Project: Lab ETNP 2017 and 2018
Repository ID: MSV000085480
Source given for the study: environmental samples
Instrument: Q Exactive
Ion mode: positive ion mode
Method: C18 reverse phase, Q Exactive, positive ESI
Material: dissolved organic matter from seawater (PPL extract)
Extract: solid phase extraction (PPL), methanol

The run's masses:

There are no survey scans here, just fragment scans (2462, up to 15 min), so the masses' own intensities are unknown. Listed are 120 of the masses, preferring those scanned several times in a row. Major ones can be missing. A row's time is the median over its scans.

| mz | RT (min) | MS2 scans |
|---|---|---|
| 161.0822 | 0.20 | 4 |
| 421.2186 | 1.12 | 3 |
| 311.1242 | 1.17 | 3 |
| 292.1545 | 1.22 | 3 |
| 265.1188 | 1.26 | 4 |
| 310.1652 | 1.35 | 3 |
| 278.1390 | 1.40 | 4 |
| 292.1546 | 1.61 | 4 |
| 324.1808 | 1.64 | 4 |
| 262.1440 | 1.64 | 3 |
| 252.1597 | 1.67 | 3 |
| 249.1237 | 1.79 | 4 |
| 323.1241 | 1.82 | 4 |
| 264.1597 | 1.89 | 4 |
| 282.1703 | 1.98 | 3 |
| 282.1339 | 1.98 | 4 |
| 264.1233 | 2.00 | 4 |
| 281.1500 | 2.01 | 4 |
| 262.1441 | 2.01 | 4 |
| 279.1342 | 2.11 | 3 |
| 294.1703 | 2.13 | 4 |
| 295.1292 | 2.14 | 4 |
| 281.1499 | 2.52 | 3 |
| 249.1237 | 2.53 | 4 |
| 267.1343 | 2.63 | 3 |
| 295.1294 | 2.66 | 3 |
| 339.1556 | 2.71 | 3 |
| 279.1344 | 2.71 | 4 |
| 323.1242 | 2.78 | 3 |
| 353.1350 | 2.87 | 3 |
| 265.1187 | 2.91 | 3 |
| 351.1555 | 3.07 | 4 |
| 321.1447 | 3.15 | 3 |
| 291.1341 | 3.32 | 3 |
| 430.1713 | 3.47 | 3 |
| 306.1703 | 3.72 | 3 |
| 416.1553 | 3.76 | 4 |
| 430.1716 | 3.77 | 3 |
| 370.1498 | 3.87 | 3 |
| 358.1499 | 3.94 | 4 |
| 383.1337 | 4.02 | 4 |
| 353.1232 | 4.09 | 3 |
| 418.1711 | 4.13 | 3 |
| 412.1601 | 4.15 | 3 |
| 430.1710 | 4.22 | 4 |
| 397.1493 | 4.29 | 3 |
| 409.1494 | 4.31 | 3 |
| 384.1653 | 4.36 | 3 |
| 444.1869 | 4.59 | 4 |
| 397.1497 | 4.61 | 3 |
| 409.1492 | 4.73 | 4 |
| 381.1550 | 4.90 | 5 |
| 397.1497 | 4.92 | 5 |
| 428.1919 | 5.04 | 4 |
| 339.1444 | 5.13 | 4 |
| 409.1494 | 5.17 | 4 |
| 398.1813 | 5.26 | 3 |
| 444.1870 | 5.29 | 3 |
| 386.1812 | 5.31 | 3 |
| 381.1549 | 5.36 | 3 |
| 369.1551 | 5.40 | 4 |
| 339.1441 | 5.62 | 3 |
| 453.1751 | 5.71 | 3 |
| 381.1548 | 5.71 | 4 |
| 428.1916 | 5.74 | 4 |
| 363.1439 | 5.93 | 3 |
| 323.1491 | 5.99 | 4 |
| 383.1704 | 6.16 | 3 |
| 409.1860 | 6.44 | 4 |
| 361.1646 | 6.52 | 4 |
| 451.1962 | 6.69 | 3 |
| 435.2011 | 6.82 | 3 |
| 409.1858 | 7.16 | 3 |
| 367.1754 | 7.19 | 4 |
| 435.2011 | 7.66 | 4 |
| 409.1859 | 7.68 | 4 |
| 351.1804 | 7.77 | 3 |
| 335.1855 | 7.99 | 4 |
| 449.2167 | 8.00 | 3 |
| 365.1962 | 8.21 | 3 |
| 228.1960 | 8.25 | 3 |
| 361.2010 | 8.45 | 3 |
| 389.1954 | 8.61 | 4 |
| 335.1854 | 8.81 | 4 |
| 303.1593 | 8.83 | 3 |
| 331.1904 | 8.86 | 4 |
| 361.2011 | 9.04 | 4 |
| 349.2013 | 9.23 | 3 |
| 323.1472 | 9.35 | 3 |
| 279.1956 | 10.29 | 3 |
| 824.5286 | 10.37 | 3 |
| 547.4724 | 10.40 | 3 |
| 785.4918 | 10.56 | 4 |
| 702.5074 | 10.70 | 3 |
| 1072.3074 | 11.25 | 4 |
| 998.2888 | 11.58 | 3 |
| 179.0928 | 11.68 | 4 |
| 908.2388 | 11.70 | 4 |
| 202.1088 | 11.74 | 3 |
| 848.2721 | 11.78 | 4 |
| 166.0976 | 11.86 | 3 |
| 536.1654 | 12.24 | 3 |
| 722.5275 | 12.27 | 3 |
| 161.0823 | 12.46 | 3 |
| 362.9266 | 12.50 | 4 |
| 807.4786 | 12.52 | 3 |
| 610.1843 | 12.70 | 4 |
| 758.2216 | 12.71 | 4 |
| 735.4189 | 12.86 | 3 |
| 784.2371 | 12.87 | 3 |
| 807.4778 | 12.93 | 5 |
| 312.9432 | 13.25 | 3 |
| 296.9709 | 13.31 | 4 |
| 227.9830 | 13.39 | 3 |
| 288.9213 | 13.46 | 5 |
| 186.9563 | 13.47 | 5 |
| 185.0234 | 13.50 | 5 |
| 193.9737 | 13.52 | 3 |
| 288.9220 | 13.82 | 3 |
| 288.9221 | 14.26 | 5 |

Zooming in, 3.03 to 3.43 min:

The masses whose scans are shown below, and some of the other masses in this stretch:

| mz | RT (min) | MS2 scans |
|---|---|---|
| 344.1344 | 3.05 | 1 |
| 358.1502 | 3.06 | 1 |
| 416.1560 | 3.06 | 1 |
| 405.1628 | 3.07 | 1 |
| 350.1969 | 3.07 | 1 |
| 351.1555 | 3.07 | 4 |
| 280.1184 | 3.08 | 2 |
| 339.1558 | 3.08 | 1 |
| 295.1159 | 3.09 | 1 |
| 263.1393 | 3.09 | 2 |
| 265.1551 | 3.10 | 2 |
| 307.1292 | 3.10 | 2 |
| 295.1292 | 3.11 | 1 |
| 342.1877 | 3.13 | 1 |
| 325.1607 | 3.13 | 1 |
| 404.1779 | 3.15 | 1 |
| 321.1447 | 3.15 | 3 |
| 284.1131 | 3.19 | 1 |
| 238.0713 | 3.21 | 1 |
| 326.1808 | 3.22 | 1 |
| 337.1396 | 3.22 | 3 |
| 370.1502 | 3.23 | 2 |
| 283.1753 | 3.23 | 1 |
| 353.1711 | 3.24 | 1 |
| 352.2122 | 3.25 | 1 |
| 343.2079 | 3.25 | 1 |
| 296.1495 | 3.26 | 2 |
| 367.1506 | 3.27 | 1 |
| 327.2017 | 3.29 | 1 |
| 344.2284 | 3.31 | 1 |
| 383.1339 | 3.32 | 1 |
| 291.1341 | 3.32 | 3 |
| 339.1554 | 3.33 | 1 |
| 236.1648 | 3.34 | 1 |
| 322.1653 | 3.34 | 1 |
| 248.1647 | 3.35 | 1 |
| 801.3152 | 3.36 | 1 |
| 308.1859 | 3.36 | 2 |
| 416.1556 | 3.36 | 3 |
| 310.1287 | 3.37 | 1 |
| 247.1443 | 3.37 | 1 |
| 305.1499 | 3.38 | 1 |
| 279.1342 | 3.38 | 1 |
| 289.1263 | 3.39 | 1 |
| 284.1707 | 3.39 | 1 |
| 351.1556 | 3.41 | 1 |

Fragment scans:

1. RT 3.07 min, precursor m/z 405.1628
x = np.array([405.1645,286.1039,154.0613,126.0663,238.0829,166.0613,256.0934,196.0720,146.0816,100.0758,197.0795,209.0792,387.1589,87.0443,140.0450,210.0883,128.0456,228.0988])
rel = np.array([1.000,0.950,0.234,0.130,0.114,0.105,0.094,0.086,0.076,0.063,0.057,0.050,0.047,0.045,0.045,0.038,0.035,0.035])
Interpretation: Low-mass fragments fit 154.0613 C6H8N3O2+, 146.0816 C6H12NO3+, 126.0663 C5H8N3O+, 100.0758 C5H10NO+.

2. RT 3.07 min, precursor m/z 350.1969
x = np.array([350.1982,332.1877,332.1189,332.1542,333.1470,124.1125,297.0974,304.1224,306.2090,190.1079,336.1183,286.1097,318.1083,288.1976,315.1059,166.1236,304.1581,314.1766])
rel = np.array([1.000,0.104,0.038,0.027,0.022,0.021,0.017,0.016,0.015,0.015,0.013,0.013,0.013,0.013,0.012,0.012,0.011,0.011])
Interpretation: Losses from the precursor: H2O to 332.1877, 2 H2O to 314.1766. Ion formula probably C19H28NO5+.

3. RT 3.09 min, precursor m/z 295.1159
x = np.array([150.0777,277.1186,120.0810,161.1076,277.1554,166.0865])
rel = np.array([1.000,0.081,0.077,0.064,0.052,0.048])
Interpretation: Low-mass fragments fit 161.1076 C10H13N2+, 150.0777 C6H8N5+, 120.0810 C8H10N+.

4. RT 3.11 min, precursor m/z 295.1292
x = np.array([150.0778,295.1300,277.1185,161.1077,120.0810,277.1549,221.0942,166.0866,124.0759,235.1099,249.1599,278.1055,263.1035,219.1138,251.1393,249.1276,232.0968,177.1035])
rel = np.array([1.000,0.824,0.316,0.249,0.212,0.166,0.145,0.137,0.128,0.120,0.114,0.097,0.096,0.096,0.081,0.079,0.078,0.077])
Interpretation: Losses from the precursor: H2O to 277.1185, C5H7NO3 to 166.0866. Ion formula C14H19N2O5+; adduct and structure open.

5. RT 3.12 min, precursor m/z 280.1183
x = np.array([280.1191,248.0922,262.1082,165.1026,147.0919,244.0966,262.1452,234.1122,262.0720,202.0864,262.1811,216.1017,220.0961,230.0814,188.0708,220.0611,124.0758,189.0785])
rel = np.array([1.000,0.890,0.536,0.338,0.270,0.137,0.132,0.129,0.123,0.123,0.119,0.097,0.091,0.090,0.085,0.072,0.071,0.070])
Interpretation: Losses from the precursor: H2O to 262.1082, CH4O to 248.0922, 2 H2O to 244.0966, CH2O2 to 234.1122. Ion formula probably C14H18NO5+. May be an in-source fragment. (p = 0.89)

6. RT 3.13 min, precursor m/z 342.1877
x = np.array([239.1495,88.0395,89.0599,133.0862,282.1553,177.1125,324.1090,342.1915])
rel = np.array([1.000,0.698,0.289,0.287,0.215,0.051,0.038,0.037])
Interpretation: Ion formula probably C12H28N3O8+. (p = 0.69)

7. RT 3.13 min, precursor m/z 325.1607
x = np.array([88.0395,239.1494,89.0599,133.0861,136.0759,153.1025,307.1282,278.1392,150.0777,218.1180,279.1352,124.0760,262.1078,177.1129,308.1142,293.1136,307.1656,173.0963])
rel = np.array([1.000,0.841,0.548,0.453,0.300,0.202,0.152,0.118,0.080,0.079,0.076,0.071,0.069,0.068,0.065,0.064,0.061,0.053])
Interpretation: Ion formula probably C12H25N2O8+. (p = 0.61)

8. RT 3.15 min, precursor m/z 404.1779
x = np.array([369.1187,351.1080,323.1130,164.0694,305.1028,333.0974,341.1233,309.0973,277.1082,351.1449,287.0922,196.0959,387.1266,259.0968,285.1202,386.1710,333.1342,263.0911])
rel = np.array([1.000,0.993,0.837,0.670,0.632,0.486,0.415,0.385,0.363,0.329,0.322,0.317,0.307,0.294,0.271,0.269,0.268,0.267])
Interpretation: Reads as metal adduct ion. (p = 0.65)

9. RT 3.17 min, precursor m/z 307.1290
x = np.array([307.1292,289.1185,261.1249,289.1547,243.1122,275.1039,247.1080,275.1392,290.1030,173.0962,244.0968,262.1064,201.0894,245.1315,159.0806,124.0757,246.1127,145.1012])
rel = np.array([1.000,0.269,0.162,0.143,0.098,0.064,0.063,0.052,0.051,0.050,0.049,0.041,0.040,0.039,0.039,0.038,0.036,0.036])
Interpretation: Losses from the precursor: H2O to 289.1185, CH4O to 275.1039, C2H4O2 to 247.1080, CH2O2 + H2O to 243.1122. Ion formula probably C15H19N2O5+. (p = 0.85)

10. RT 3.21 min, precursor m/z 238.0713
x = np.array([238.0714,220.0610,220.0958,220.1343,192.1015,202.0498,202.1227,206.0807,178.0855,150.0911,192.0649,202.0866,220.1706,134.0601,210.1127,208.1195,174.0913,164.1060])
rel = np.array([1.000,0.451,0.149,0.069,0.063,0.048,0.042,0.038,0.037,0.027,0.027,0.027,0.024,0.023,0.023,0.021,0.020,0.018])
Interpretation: Losses from the precursor: H2O to 220.0610, 2 H2O to 202.0498. Ion formula probably C11H12NO5+. (p = 0.72)

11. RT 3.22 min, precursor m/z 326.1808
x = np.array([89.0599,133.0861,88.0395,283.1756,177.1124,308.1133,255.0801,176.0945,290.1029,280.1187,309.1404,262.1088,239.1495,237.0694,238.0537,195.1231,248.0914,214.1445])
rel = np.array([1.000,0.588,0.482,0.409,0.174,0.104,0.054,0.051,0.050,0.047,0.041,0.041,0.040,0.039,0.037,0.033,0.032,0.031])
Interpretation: Losses from the precursor: HNCO to 283.1756. Likely NC(=O)OCCOCCOCCOCCOCCOCCO (C13H27NO8, [M+H]+). (p = 0.70). Likely class: Carboxylic acids and derivatives.
Possible structures for C13H27NO8 [M+H]+ (probability): 0.70 NC(=O)OCCOCCOCCOCCOCCOCCO; 0.30 other

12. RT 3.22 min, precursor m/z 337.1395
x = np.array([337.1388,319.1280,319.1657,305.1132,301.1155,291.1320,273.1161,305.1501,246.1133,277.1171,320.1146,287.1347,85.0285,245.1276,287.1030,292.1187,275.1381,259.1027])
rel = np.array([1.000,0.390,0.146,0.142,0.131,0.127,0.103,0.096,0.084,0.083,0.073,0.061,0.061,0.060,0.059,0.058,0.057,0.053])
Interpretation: Losses from the precursor: H2O to 319.1280, CH4O to 305.1132, CH3NO to 292.1187. Ion formula C16H21N2O6+; adduct and structure open.

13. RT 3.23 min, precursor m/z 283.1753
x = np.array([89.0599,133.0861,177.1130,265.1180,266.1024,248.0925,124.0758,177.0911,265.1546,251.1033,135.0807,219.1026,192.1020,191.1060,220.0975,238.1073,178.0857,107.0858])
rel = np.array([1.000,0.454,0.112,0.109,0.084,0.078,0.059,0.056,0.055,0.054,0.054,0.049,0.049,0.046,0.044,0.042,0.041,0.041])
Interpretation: Likely Hexaethylene glycol, OCCOCCOCCOCCOCCOCCO (C12H26O7, [M+H]+). (p = 0.79). Likely class: Organooxygen compounds.
Possible structures for C12H26O7 [M+H]+ (probability): 0.79 Hexaethylene glycol, OCCOCCOCCOCCOCCOCCO; 0.21 other

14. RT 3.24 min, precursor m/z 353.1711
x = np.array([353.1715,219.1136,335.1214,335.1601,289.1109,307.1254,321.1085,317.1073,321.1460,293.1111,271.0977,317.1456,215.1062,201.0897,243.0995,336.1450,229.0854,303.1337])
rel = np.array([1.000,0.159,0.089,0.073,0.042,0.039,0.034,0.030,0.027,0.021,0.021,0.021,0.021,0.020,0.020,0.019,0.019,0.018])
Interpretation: Losses from the precursor: NH3 to 336.1450, H2O to 335.1601, CH4O to 321.1460. Ion formula probably C17H25N2O6+. This scan alone may not settle the call. (p = 0.86).
Possible structures for C17H24N2O6 [M+H]+ (probability): 0.16 CCn1c(=O)c(=O)n(CC(O)C(O)C(O)CO)c2cc(C)c(C)cc21; 0.05 COC(=O)CCN(CCOC(C)=O)c1cc(NC(C)=O)ccc1OC; 0.79 other

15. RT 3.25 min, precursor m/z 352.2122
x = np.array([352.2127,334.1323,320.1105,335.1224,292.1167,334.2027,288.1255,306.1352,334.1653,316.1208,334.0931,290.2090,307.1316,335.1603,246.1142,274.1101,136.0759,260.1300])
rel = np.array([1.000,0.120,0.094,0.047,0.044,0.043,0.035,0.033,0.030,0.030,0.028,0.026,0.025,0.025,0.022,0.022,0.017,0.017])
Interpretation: Losses from the precursor: H2O to 334.2027. Ion formula probably C19H30NO5+. This ion alone may not settle the call.

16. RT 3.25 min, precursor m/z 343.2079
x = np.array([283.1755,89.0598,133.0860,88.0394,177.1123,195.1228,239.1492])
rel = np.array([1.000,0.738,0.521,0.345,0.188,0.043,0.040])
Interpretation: Elutes with scan 11, and together they fit one molecule, C13H27NO8, as [M+H]+ there and [M+NH4]+ here. Tentatively NC(=O)OCCOCCOCCOCCOCCOCCO (C13H27NO8, [M+NH4]+). (p = 0.62). Likely class: Carboxylic acids and derivatives.
Possible structures for C13H27NO8 [M+NH4]+ (probability): 0.62 NC(=O)OCCOCCOCCOCCOCCOCCO; 0.38 other

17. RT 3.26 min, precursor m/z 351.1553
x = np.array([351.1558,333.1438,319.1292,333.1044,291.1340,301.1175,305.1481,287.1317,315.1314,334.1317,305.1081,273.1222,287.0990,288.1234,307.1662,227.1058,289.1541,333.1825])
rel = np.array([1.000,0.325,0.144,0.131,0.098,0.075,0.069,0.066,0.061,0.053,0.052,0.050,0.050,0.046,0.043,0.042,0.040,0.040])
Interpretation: Losses from the precursor: H2O to 333.1438, CH4O to 319.1292, CO2 to 307.1662, C2H4O2 to 291.1340. Ion formula probably C17H23N2O6+.

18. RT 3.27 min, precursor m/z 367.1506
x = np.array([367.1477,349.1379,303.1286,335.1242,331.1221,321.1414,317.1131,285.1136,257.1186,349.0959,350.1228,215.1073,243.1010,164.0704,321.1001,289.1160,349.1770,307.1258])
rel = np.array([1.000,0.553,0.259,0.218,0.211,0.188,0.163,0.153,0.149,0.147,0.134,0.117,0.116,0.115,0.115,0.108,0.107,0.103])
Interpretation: Losses from the precursor: CH4O to 335.1242, C8H13NO5 to 164.0704.

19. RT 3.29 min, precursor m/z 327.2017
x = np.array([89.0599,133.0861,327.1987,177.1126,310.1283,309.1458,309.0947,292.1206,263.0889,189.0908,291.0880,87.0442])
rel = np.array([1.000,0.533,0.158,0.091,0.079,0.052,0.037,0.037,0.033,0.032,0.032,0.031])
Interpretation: [M+H]+ of C14H30O8; probably heptaethylene glycol, OCCOCCOCCOCCOCCOCCOCCO or a near isomer. (p = 0.70).
Possible structures for C14H30O8 [M+H]+ (probability): 0.14 heptaethylene glycol, OCCOCCOCCOCCOCCOCCOCCO; 0.86 other

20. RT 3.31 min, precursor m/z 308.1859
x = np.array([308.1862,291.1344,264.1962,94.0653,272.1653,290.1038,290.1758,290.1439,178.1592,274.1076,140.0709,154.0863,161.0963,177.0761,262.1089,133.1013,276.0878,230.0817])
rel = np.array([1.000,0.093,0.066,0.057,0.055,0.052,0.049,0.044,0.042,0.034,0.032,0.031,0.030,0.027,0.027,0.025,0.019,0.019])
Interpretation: Losses from the precursor: H2O to 290.1758, 2 H2O to 272.1653, CO2 to 264.1962. Ion formula C17H26NO4+; adduct and structure open. This scan alone may not settle the call. (p = 0.96)

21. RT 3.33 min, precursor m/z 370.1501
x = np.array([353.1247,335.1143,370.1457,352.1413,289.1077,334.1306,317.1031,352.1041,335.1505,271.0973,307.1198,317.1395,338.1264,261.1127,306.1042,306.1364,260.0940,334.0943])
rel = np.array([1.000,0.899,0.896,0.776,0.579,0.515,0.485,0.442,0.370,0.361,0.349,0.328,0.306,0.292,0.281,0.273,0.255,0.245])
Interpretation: Losses from the precursor: NH3 to 353.1247, H2O + NH3 to 335.1143.

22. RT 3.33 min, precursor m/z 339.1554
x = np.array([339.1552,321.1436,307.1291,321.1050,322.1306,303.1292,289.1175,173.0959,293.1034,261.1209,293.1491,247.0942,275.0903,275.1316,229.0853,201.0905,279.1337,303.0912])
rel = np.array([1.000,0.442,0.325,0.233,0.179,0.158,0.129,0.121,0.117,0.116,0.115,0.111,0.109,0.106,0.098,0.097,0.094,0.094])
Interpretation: Losses from the precursor: CH4O to 307.1291, CH2O2 to 293.1491, C2H4O2 to 279.1337. Ion formula C16H23N2O6+; adduct and structure open. (p = 0.94).
Possible structures for C16H22N2O6 [M+H]+ (probability): 0.13 Pyriferine b, C=C1CCC(OC)C(=O)C1=C(O)C1(C)NC(=O)CCC(N)C(=O)O1; 0.87 other

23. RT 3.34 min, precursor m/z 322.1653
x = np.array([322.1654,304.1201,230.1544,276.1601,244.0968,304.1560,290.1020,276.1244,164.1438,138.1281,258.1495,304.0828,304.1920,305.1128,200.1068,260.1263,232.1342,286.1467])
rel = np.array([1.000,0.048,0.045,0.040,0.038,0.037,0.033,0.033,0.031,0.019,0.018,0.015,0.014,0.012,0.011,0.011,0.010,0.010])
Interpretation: Losses from the precursor: H2O to 304.1560, CH2O2 to 276.1601, C2H6O to 276.1244, CH2O2 + H2O to 258.1495. C17H24NO5+; most likely C17H23NO5 as [M+H]+. No structure assigned. (p = 0.88)

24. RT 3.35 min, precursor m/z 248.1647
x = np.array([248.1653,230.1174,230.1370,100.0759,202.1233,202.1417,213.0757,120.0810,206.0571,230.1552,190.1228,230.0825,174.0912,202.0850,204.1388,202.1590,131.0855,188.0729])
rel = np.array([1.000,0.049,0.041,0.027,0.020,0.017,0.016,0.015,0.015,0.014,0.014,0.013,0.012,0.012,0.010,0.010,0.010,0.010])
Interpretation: Losses from the precursor: H2O to 230.1552, CH2O2 to 202.1590, C2H6O to 202.1233. Ion formula probably C15H22NO2+.

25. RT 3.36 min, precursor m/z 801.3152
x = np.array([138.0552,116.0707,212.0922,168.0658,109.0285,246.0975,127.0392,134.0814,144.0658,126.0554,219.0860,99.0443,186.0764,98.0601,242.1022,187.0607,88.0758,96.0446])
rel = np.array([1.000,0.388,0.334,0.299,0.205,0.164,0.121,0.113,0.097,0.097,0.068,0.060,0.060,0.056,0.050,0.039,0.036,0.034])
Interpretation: Ion formula probably C32H53N2O21+. (p = 0.65)

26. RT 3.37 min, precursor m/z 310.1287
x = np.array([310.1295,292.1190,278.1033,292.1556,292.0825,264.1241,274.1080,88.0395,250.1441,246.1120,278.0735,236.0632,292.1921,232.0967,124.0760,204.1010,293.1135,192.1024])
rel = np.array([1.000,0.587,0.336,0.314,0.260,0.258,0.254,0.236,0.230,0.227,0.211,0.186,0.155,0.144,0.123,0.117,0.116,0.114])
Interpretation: Losses from the precursor: H2O to 292.1190, CH4O to 278.1033, 2 H2O to 274.1080, CH2O2 to 264.1241. C15H20NO6+; most likely C15H19NO6 as [M+H]+. No structure assigned. (p = 0.88)

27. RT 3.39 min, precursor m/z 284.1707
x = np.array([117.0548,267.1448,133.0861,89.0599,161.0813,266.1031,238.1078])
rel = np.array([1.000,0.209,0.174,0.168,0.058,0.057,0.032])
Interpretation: Losses from the precursor: NH3 to 267.1448. Tentatively COC(=O)COCCOCCOCCOCCO (C11H22O7, [M+NH4]+). (p = 0.68).
Possible structures for C11H22O7 [M+NH4]+ (probability): 0.68 COC(=O)COCCOCCOCCOCCO; 0.32 other

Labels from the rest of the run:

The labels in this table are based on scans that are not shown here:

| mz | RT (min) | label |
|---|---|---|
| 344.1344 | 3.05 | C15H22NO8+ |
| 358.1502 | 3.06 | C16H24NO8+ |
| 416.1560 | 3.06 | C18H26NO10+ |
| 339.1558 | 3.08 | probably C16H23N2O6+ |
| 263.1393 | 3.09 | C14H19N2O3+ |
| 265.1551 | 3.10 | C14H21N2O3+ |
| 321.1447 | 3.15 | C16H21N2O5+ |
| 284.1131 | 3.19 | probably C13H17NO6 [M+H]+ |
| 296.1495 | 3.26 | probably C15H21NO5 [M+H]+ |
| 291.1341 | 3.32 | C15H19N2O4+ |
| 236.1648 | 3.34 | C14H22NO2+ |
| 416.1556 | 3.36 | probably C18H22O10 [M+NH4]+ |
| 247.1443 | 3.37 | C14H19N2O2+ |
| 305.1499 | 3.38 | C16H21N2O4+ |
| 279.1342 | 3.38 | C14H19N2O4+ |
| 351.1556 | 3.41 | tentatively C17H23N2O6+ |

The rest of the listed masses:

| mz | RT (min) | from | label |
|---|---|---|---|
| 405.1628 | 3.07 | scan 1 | no label |
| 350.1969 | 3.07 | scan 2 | tentatively C19H28NO5+ |
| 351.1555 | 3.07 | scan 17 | tentatively C17H23N2O6+ |
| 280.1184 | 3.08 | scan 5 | tentatively C14H18NO5+ |
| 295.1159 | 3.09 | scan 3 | no label |
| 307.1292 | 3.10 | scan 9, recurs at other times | tentatively C15H19N2O5+ (perhaps background, or a peak's tail) |
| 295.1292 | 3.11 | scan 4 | probably C14H19N2O5+ |
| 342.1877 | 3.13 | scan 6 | tentatively C12H28N3O8+ |
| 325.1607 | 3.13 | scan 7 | tentatively C12H25N2O8+ |
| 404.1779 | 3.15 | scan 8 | probably a metal adduct ion |
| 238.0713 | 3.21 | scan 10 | tentatively C11H12NO5+ |
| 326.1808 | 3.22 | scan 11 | likely NC(=O)OCCOCCOCCOCCOCCOCCO, C13H27NO8 [M+H]+, usually a lab contaminant |
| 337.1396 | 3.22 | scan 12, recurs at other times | probably C16H21N2O6+ (perhaps background, or a peak's tail) |
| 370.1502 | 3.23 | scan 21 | no label |
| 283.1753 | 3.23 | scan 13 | likely Hexaethylene glycol, C12H26O7 [M+H]+, usually a lab contaminant |
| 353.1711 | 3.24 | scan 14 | tentatively C17H25N2O6+ |
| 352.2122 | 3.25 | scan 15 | tentatively C19H30NO5+ |
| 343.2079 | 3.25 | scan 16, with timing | probably [M+NH4]+ of the molecule that gives 326.1808 (likely NC(=O)OCCOCCOCCOCCOCCOCCO), usually a lab contaminant |
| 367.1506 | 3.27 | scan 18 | no label |
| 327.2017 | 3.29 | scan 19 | likely heptaethylene glycol or an isomer, C14H30O8 [M+H]+, usually a lab contaminant |
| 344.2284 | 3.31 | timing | probably [M+NH4]+ of the molecule that gives 327.2017 (likely heptaethylene glycol or an isomer), usually a lab contaminant |
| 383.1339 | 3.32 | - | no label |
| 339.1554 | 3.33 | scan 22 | C16H23N2O6+ |
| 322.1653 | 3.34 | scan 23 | probably C17H23NO5 [M+H]+ |
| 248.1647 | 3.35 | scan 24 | tentatively C15H22NO2+ |
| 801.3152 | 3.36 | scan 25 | tentatively C32H53N2O21+ |
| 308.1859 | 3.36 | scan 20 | probably C17H26NO4+ |
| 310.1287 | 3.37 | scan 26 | probably C15H19NO6 [M+H]+ |
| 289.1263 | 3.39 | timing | probably [M+Na]+ of the molecule that gives 284.1707 (tentatively COC(=O)COCCOCCOCCOCCO), usually a lab contaminant |
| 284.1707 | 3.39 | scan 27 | tentatively COC(=O)COCCOCCOCCOCCO, C11H22O7 [M+NH4]+, usually a lab contaminant |

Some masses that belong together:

- At 3.22 min, 2 masses probably come from one molecule, likely NC(=O)OCCOCCOCCOCCOCCOCCO (C13H27NO8), usually a lab contaminant: 326.1808 [M+H]+ and 343.2079 [M+NH4]+.
- At 3.29 min, 2 masses probably come from one molecule, likely heptaethylene glycol or an isomer (C14H30O8), usually a lab contaminant: 327.2017 [M+H]+ and 344.2284 [M+NH4]+.
- At 3.39 min, 2 masses probably come from one molecule, tentatively COC(=O)COCCOCCOCCOCCO (C11H22O7), usually a lab contaminant: 284.1707 [M+NH4]+ and 289.1263 [M+Na]+.